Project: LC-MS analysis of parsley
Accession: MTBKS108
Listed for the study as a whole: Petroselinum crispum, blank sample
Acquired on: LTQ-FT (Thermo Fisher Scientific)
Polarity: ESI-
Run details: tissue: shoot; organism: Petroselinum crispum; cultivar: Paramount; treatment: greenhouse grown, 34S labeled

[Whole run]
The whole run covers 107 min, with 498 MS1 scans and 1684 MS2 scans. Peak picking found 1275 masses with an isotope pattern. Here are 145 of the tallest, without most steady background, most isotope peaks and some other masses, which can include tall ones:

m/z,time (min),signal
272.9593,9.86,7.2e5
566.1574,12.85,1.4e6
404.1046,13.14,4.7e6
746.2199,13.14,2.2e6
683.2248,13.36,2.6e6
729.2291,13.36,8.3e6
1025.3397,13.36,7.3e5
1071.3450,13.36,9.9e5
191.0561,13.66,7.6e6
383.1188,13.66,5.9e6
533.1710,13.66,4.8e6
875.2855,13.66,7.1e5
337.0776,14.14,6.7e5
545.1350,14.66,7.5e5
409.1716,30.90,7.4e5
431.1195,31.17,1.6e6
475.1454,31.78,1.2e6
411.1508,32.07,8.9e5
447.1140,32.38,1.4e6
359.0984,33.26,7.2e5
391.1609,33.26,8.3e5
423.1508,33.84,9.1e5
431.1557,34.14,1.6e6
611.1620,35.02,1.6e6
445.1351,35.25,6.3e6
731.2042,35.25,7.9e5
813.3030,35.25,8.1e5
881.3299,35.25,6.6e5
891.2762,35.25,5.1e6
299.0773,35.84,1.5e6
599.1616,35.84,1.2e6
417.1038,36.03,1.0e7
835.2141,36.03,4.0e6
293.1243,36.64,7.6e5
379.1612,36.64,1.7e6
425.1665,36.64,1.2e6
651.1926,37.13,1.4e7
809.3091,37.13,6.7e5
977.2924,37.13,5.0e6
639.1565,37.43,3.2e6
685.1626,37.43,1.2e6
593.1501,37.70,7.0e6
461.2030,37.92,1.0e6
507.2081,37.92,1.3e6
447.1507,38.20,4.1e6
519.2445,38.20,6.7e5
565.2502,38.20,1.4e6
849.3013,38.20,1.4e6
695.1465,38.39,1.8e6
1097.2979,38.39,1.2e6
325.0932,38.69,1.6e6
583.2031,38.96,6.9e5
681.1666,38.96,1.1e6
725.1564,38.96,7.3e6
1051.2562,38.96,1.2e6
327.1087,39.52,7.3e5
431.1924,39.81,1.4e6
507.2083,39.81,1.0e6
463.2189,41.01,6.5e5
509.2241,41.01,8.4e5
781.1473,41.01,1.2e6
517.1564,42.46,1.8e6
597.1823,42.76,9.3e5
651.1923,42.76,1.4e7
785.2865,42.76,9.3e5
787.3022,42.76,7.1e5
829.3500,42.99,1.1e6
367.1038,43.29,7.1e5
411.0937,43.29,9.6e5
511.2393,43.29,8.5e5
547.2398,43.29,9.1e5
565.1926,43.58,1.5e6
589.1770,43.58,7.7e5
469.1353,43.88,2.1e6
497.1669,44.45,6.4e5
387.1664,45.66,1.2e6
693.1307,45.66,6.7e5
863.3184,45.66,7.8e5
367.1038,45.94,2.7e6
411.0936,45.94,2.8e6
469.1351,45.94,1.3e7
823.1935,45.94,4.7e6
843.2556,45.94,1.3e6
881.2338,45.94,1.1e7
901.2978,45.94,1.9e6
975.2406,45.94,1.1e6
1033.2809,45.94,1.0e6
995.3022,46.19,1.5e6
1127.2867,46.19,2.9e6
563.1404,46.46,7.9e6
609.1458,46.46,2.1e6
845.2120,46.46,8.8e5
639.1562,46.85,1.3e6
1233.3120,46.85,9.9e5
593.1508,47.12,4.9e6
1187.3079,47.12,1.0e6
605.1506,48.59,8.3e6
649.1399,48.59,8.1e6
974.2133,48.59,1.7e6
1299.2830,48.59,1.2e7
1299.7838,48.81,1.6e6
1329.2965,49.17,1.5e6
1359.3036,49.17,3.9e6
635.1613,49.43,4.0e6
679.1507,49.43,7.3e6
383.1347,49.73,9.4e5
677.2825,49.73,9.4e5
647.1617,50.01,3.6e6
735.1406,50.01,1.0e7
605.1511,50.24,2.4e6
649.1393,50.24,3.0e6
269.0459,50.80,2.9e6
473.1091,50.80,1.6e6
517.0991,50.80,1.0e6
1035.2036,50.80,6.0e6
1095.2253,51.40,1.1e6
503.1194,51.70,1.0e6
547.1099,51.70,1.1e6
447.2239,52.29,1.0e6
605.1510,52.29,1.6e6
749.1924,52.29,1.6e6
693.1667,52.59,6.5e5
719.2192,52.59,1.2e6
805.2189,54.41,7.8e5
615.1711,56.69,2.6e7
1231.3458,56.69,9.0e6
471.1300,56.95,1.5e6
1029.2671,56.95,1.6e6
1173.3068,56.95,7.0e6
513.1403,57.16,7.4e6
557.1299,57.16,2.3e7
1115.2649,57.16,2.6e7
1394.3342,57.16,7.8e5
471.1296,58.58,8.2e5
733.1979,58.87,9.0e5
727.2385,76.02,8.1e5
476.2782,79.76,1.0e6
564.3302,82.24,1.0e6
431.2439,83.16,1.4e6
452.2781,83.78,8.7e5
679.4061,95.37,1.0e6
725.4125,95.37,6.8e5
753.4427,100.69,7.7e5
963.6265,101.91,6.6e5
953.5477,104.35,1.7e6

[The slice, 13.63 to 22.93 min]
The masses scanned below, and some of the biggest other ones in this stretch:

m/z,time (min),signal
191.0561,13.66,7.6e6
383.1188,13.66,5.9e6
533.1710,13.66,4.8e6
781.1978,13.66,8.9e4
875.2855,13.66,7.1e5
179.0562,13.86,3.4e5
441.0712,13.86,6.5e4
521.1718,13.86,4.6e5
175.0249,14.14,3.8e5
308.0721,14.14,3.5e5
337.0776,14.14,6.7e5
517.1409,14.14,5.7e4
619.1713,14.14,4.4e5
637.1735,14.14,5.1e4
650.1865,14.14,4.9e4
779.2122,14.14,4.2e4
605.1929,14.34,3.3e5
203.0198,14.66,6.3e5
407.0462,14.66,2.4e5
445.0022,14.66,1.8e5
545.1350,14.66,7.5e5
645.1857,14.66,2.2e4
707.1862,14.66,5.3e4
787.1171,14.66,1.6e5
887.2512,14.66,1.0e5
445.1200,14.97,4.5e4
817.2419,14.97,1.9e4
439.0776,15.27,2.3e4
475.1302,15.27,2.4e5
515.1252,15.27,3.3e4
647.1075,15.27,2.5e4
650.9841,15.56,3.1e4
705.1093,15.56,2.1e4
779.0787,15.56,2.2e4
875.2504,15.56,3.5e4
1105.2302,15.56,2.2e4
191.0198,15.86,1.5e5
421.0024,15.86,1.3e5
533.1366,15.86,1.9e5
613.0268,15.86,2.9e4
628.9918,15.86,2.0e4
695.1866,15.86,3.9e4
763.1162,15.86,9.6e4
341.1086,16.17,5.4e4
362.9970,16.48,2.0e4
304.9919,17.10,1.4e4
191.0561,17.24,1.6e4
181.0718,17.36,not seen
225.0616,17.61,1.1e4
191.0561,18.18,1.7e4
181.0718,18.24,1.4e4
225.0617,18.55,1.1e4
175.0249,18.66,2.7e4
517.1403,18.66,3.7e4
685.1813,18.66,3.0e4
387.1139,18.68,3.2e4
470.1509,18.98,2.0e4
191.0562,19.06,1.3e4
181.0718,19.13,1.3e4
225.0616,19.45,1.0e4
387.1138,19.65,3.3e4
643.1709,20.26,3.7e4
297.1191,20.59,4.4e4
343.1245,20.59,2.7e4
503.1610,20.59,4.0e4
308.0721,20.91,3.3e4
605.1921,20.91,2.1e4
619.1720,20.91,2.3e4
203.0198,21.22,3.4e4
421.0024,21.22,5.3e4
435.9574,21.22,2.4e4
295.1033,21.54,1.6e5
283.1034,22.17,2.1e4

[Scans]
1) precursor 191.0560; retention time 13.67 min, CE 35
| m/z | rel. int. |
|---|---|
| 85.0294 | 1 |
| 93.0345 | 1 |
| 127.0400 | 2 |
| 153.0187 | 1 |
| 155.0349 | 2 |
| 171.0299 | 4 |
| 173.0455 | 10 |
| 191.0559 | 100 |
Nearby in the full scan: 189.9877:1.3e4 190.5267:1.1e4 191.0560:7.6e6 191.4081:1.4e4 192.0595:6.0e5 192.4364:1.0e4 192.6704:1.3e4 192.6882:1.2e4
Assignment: Assigned product ions: 173.0455 C7H9O5-, 155.0349 C7H7O4-, 127.0400 C6H7O3-, 85.0294 C4H5O2-. The ion is C7H11O6-.

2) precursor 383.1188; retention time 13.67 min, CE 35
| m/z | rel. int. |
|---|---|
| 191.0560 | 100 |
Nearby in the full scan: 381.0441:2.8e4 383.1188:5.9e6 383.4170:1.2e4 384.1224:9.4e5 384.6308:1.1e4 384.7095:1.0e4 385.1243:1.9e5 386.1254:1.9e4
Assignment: The ion is C14H23O12-.

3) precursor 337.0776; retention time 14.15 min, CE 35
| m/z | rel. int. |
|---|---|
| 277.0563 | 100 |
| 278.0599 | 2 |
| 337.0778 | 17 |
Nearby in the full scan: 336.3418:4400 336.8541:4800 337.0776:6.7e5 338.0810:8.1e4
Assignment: The ion is C12H17O11-.

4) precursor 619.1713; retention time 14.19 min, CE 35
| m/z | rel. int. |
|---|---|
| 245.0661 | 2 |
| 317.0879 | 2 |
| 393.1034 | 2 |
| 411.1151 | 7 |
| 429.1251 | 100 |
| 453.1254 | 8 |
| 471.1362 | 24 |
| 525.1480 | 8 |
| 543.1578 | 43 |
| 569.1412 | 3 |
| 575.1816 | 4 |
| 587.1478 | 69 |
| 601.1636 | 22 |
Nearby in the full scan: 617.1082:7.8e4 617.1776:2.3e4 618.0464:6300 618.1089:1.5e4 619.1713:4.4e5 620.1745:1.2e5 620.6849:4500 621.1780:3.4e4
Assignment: Peaks explained: 587.1478 C21H31O19-, 429.1251 C15H25O14-. C22H35O20- fits the precursor's mass; [M-H]- of C22H36O20. Structure not assigned.

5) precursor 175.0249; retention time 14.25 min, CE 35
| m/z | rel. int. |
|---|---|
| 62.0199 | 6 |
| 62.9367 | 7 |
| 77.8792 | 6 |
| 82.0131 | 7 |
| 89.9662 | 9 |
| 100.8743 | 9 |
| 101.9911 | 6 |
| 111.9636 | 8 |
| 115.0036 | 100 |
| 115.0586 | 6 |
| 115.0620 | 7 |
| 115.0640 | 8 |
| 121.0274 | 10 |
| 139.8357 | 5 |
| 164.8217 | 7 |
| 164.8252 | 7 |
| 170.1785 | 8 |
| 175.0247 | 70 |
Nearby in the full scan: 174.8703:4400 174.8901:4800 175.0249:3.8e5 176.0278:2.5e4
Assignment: The ion is C6H7O6-.

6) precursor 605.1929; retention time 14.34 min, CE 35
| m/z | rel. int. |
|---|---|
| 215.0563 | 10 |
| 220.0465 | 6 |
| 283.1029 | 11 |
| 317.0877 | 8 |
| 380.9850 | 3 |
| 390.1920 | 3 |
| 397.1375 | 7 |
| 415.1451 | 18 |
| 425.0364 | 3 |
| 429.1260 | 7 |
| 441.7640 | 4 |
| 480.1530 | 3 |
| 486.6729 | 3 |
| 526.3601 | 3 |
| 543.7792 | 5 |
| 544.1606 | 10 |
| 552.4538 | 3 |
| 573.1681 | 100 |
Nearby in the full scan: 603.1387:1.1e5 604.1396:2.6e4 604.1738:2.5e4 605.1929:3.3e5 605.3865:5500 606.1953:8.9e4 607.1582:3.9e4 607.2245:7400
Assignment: Precursor loses CH4O to 573.1681. Peaks explained: 573.1681 C21H33O18-, 415.1451 C15H27O13-, 283.1029 C10H19O9-, 215.0563 C9H11O6-. Tentative composition C22H37O19-.

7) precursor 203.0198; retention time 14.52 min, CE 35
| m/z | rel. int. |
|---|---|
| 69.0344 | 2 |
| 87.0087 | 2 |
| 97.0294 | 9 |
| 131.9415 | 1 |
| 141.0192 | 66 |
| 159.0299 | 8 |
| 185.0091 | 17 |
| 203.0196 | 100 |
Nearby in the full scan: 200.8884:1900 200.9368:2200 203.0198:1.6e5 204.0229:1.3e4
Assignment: Fragments: 185.0091 C7H5O6-, 141.0192 C6H5O4-, 97.0294 C5H5O2-. Ion C7H7O7-, likely [M-H]- of C7H8O7; structure open.

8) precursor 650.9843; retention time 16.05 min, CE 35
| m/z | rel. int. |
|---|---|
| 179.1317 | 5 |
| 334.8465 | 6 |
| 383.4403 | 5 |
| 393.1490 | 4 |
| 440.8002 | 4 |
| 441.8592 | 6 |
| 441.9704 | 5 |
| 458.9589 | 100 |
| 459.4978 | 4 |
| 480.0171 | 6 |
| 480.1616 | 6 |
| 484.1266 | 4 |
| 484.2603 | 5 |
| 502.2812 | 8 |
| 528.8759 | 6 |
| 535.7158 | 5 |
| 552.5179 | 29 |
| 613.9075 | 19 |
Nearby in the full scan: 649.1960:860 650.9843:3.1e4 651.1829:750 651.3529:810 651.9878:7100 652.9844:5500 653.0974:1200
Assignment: Likely inorganic or metal-containing ion.

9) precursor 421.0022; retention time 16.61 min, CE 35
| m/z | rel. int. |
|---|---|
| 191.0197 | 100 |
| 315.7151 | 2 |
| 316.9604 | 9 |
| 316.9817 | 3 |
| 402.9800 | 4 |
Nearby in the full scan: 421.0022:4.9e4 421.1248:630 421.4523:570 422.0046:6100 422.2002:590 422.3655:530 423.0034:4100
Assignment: Ranked ion formulas (unconfirmed): C13H13N2O10S2-, score 0.09.

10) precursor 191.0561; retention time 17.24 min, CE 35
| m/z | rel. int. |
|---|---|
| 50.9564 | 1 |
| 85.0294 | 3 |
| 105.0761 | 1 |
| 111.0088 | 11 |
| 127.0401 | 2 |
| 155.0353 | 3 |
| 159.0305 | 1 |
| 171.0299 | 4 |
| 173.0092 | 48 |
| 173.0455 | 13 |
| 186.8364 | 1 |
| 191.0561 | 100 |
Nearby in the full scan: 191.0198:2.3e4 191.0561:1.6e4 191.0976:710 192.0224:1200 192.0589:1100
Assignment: Fragment formulas: 173.0455 C7H9O5-, 111.0088 C5H3O3-, 85.0294 C4H5O2-. The ion is C7H11O6-. The spectrum may be mixed.

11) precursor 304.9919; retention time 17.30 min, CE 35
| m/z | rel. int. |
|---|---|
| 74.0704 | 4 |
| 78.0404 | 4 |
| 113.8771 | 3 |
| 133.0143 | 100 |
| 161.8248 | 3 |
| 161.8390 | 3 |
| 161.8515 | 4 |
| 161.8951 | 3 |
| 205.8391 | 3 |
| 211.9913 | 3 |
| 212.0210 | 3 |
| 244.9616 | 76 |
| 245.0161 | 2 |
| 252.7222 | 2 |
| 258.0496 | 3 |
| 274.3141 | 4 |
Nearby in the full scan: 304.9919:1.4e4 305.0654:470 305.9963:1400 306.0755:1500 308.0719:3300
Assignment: Likely inorganic or metal-containing ion. This scan alone may not settle the call.

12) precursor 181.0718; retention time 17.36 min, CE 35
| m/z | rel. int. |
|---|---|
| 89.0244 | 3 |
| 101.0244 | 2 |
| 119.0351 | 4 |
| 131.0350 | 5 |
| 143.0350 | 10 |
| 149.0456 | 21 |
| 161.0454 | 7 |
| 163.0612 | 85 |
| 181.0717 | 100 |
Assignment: Precursor loses H2O to 163.0612, CH4O to 149.0456. Peaks explained: 163.0612 C6H11O5-, 149.0456 C5H9O5-, 131.0350 C5H7O4-, 119.0351 C4H7O4-. [M-H]- of C6H14O6; probably Mannitol, OCC(O)C(O)C(O)C(O)CO or a near isomer. Likely class: Organooxygen compounds.

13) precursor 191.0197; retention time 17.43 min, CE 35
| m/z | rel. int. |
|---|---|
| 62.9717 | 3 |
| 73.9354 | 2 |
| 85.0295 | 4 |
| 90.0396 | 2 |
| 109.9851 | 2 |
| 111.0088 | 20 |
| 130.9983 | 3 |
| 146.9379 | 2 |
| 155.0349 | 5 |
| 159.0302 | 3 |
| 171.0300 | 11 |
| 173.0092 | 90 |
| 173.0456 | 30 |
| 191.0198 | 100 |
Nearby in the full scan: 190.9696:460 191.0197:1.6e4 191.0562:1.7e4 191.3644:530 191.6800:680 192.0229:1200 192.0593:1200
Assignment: Precursor loses H2O to 173.0092. Assigned ions: 173.0092 C6H5O6-, 111.0088 C5H3O3-, 85.0295 C4H5O2-. [M-H]- of C6H8O7; a weak lead is Citric acid, O=C(O)CC(O)(CC(=O)O)C(=O)O or something close to it. The spectrum may be mixed.
Candidates for C6H8O7 [M-H]-, with the chance of each: 0.29 Citric acid, O=C(O)CC(O)(CC(=O)O)C(=O)O | 0.07 2-(dioxiran-3-ylmethyl)-2-hydroxybutanedioic acid, O=C(O)CC(O)(CC1OO1)C(=O)O | 0.04 1-hydroxypropane-1,1,3-tricarboxylic acid, O=C(O)CCC(O)(C(=O)O)C(=O)O | 0.03 2-[(3R)-3,5,5-trihydroxy-2-oxooxolan-3-yl]acetic acid, O=C(O)CC1(O)CC(O)(O)OC1=O | 0.57 none of these

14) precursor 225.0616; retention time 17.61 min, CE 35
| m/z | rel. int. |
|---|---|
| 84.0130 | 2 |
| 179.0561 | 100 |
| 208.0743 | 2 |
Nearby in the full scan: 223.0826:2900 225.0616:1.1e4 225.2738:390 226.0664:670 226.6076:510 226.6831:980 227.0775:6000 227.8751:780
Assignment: The ion is C7H13O8-.

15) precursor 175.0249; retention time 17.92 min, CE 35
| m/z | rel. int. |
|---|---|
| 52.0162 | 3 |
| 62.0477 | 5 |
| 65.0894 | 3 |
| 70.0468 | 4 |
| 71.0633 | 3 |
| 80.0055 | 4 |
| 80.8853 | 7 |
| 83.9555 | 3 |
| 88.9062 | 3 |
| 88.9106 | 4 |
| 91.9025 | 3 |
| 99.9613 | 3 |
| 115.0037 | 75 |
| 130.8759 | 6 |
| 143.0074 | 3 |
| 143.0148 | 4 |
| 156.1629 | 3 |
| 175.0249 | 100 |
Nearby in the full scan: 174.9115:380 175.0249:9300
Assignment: The ion is C6H7O6-.

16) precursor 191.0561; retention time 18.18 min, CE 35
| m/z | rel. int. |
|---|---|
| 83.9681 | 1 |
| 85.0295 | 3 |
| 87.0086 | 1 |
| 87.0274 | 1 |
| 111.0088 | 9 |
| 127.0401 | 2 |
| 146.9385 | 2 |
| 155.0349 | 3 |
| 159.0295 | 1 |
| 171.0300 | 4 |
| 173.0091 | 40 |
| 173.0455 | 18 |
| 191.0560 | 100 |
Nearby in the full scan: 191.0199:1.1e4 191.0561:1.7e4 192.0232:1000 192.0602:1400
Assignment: Precursor loses H2O to 173.0455. Assigned product ions: 173.0455 C7H9O5-, 111.0088 C5H3O3-. The ion is C7H11O6-.

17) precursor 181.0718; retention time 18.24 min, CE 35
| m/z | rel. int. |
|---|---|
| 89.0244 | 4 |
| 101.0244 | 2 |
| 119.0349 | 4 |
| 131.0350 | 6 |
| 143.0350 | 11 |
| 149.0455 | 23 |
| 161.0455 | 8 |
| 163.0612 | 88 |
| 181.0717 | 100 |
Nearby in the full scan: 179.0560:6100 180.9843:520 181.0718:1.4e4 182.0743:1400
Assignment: Precursor loses H2O to 163.0612, CH4O to 149.0455. Assigned ions: 163.0612 C6H11O5-, 149.0455 C5H9O5-. [M-H]- of C6H14O6; probably Mannitol, OCC(O)C(O)C(O)C(O)CO or a near isomer. Likely class: Organooxygen compounds.

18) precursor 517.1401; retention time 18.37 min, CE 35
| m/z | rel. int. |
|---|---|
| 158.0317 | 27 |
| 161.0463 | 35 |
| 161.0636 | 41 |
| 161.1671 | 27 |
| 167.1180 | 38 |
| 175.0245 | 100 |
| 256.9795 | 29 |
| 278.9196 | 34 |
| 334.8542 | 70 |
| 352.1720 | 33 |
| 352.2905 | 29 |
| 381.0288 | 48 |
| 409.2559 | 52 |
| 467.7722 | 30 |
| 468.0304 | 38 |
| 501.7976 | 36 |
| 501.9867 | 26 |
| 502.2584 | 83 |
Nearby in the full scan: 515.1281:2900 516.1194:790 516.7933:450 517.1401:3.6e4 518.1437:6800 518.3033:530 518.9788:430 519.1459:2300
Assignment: Peaks explained: 175.0245 C6H7O6-, 161.0463 C6H9O5-. The ion is C18H29O17-. Much of the strong signal is not assigned to this ion.

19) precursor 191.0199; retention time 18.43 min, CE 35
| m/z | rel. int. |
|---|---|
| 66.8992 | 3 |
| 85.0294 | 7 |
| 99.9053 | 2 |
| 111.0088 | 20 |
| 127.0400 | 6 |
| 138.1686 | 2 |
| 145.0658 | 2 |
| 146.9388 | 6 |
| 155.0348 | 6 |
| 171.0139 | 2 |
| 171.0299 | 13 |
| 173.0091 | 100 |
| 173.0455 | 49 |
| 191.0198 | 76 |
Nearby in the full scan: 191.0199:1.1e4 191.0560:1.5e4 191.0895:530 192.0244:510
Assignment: Precursor loses H2O to 173.0091. The ion is C6H7O7-. This scan alone may not settle the call. The spectrum may be mixed.
Candidates for C6H8O7 [M-H]-, with the chance of each: 0.24 Citric acid, O=C(O)CC(O)(CC(=O)O)C(=O)O | 0.09 Glucaro-1,4-lactone, O=C1OC(C(O)C(=O)O)C(O)C1O | 0.67 none of these

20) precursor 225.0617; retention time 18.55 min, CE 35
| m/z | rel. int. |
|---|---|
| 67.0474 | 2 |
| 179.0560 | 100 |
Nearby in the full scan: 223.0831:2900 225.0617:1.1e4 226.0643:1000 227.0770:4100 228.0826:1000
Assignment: Precursor loses CH2O2 to 179.0560. Tentative composition C7H13O8-.

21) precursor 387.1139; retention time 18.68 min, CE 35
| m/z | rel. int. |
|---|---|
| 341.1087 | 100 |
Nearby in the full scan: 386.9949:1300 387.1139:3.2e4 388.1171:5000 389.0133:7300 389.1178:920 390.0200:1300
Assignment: Precursor loses CH2O2 to 341.1087. Tentative composition C13H23O13-.

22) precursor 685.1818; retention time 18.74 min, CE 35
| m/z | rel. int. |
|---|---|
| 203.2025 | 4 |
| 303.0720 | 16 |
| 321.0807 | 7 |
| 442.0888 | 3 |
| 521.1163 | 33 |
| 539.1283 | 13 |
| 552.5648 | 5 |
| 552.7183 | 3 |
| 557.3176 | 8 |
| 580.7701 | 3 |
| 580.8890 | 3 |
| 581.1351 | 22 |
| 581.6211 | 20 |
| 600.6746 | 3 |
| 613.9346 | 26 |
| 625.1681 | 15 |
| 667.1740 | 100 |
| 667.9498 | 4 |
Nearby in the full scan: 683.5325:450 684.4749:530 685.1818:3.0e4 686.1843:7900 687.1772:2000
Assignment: Precursor loses H2O to 667.1740. Ranked ion formulas (unconfirmed): C39H29N2O10-, score 0.52. Top candidate: [M-H]- of C39H30N2O10. Assuming C39H29N2O10-: assigned ions: 667.1740 C39H27N2O9-, 581.1351 C35H21N2O7-, 303.0720 C12H15O9-.

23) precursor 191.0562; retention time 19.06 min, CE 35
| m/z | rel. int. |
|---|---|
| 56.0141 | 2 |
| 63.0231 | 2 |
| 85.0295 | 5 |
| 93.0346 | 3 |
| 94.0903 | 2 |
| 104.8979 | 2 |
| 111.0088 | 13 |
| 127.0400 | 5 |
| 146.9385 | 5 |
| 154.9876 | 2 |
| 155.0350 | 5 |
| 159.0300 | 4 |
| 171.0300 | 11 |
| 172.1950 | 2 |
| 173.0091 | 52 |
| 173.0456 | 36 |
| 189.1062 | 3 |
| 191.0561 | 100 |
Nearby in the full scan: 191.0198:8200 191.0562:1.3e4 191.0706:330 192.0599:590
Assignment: Precursor loses H2O to 173.0456. Fragments: 173.0456 C7H9O5-, 159.0300 C6H7O5-, 155.0350 C7H7O4-, 127.0400 C6H7O3-, 111.0088 C5H3O3-, 85.0295 C4H5O2-. The ion is C7H11O6-.

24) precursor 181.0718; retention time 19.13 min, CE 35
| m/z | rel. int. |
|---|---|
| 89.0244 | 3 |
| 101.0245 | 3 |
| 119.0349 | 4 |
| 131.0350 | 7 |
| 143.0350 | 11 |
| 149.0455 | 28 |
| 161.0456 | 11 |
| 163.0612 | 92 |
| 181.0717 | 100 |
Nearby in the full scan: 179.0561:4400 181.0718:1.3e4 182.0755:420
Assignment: Precursor loses H2O to 163.0612, CH4O to 149.0455. [M-H]- of C6H14O6; probably Mannitol, OCC(O)C(O)C(O)C(O)CO or a near isomer. Likely class: Organooxygen compounds.

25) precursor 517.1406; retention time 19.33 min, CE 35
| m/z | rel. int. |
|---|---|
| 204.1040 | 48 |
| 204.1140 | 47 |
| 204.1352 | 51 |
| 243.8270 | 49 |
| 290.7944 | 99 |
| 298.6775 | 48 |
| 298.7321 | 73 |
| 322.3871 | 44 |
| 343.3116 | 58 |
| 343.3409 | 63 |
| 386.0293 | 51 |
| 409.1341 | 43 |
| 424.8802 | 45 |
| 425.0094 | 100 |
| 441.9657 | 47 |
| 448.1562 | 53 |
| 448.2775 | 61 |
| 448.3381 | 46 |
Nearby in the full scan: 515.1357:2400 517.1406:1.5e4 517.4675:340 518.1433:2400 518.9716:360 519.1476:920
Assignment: Tentative composition C18H29O17-. This scan alone may not settle the call. Much of the strong signal is not assigned to this ion.

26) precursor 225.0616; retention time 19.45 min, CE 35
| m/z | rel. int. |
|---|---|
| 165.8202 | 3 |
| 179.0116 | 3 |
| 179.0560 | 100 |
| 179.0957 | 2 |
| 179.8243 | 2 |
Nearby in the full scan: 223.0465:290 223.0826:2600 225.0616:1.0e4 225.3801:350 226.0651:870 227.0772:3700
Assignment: Precursor loses CH2O2 to 179.0560. Tentative composition C7H13O8-. This scan alone may not settle the call.

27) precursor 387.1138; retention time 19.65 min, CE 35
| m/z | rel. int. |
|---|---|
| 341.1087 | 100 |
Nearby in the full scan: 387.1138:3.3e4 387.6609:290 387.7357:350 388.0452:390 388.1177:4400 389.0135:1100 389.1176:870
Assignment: Precursor loses CH2O2 to 341.1087. Tentative composition C13H23O13-.

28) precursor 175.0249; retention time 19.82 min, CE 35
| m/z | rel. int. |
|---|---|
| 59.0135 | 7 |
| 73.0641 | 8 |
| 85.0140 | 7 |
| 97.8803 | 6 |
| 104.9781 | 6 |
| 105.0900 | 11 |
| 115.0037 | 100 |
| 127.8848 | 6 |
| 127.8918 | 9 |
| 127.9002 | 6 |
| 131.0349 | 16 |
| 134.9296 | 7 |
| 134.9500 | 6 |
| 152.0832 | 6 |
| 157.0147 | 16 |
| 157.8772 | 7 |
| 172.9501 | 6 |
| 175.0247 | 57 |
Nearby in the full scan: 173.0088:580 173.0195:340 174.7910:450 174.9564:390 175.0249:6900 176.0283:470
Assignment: This mass peaks at the same time as that of scan 18, whose fragments include this mass, so it may be a piece formed before the scan. Going by this scan only: Fragment formulas: 157.0147 C6H5O5-, 131.0349 C5H7O4-, 115.0037 C4H3O4-. The ion is C6H7O6-. Likely class: Dihydrofurans.

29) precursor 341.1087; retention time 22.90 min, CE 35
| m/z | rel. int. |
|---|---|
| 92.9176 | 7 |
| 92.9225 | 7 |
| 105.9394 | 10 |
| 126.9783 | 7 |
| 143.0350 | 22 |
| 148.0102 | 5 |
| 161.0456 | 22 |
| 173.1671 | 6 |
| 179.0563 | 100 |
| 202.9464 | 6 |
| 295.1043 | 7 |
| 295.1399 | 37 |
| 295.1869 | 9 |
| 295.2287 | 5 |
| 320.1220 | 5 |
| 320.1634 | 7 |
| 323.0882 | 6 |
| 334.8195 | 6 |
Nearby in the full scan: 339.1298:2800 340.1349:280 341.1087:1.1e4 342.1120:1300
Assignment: Fragment formulas: 179.0563 C6H11O6-, 161.0456 C6H9O5-. The ion is C12H21O11-.

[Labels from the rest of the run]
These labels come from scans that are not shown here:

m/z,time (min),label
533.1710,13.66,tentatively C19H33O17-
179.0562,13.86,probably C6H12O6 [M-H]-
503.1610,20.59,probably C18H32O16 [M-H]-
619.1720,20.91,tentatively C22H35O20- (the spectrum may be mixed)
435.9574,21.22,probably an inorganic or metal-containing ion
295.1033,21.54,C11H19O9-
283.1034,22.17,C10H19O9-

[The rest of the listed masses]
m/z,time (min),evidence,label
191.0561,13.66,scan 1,C7H11O6-
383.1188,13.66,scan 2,C14H23O12-
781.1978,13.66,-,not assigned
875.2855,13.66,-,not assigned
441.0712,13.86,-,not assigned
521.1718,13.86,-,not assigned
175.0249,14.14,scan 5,C6H7O6-
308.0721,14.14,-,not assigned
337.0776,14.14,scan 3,C12H17O11-
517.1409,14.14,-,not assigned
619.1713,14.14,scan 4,probably C22H36O20 [M-H]-
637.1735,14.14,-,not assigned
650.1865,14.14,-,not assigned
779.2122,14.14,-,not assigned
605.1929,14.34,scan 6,tentatively C22H37O19-
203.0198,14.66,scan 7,probably C7H8O7 [M-H]-
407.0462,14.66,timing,probably [2M-H]- of the molecule that gives 203.0198 (C7H8O7)
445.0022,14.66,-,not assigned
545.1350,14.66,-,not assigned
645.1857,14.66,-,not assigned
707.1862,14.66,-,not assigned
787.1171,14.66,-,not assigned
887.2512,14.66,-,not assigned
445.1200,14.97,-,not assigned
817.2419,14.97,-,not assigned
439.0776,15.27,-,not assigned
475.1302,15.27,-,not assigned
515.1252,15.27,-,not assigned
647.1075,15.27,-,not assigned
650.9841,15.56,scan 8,probably an inorganic or metal-containing ion
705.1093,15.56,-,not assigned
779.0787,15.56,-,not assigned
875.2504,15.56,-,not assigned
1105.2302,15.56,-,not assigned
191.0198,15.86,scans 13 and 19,"tentatively Citric acid or an isomer, C6H8O7 [M-H]- (the spectrum may be mixed)"
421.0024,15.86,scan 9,not assigned
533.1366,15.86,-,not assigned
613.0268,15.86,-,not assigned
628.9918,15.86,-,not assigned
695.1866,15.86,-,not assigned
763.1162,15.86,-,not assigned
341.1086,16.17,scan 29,C12H21O11-
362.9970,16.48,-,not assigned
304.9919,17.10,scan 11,probably an inorganic or metal-containing ion
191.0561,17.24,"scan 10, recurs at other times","probably C7H11O6- (the spectrum may be mixed) (perhaps background, or a peak's tail)"
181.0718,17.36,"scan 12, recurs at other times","likely Mannitol or an isomer, C6H14O6 [M-H]- (not in the survey scan, so doubtful) (perhaps background, or a peak's tail)"
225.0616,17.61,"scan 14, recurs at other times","C7H13O8- (perhaps background, or a peak's tail)"
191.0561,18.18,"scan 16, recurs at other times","probably C7H11O6- (perhaps background, or a peak's tail)"
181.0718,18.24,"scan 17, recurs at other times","likely Mannitol or an isomer, C6H14O6 [M-H]- (perhaps background, or a peak's tail)"
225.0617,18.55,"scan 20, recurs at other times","tentatively C7H13O8- (perhaps background, or a peak's tail)"
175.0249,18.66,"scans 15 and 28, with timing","C6H7O6-, probably an in-source fragment of the molecule that gives 517.1403 (C18H29O17-)"
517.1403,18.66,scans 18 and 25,probably C18H29O17- (the spectrum may be mixed)
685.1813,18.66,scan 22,not assigned
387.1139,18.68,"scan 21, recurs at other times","tentatively C13H23O13- (perhaps background, or a peak's tail)"
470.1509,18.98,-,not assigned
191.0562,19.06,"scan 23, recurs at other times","probably C7H11O6- (perhaps background, or a peak's tail)"
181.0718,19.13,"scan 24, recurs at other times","likely Mannitol or an isomer, C6H14O6 [M-H]- (perhaps background, or a peak's tail)"
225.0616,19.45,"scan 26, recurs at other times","tentatively C7H13O8- (perhaps background, or a peak's tail)"
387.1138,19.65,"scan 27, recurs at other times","tentatively C13H23O13- (perhaps background, or a peak's tail)"
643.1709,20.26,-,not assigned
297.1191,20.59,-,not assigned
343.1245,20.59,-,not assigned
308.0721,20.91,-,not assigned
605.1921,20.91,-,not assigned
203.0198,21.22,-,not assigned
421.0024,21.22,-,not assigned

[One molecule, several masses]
- At 14.66 min, 2 masses probably come from one molecule, C7H8O7: 203.0198 [M-H]- and 407.0462 [2M-H]-.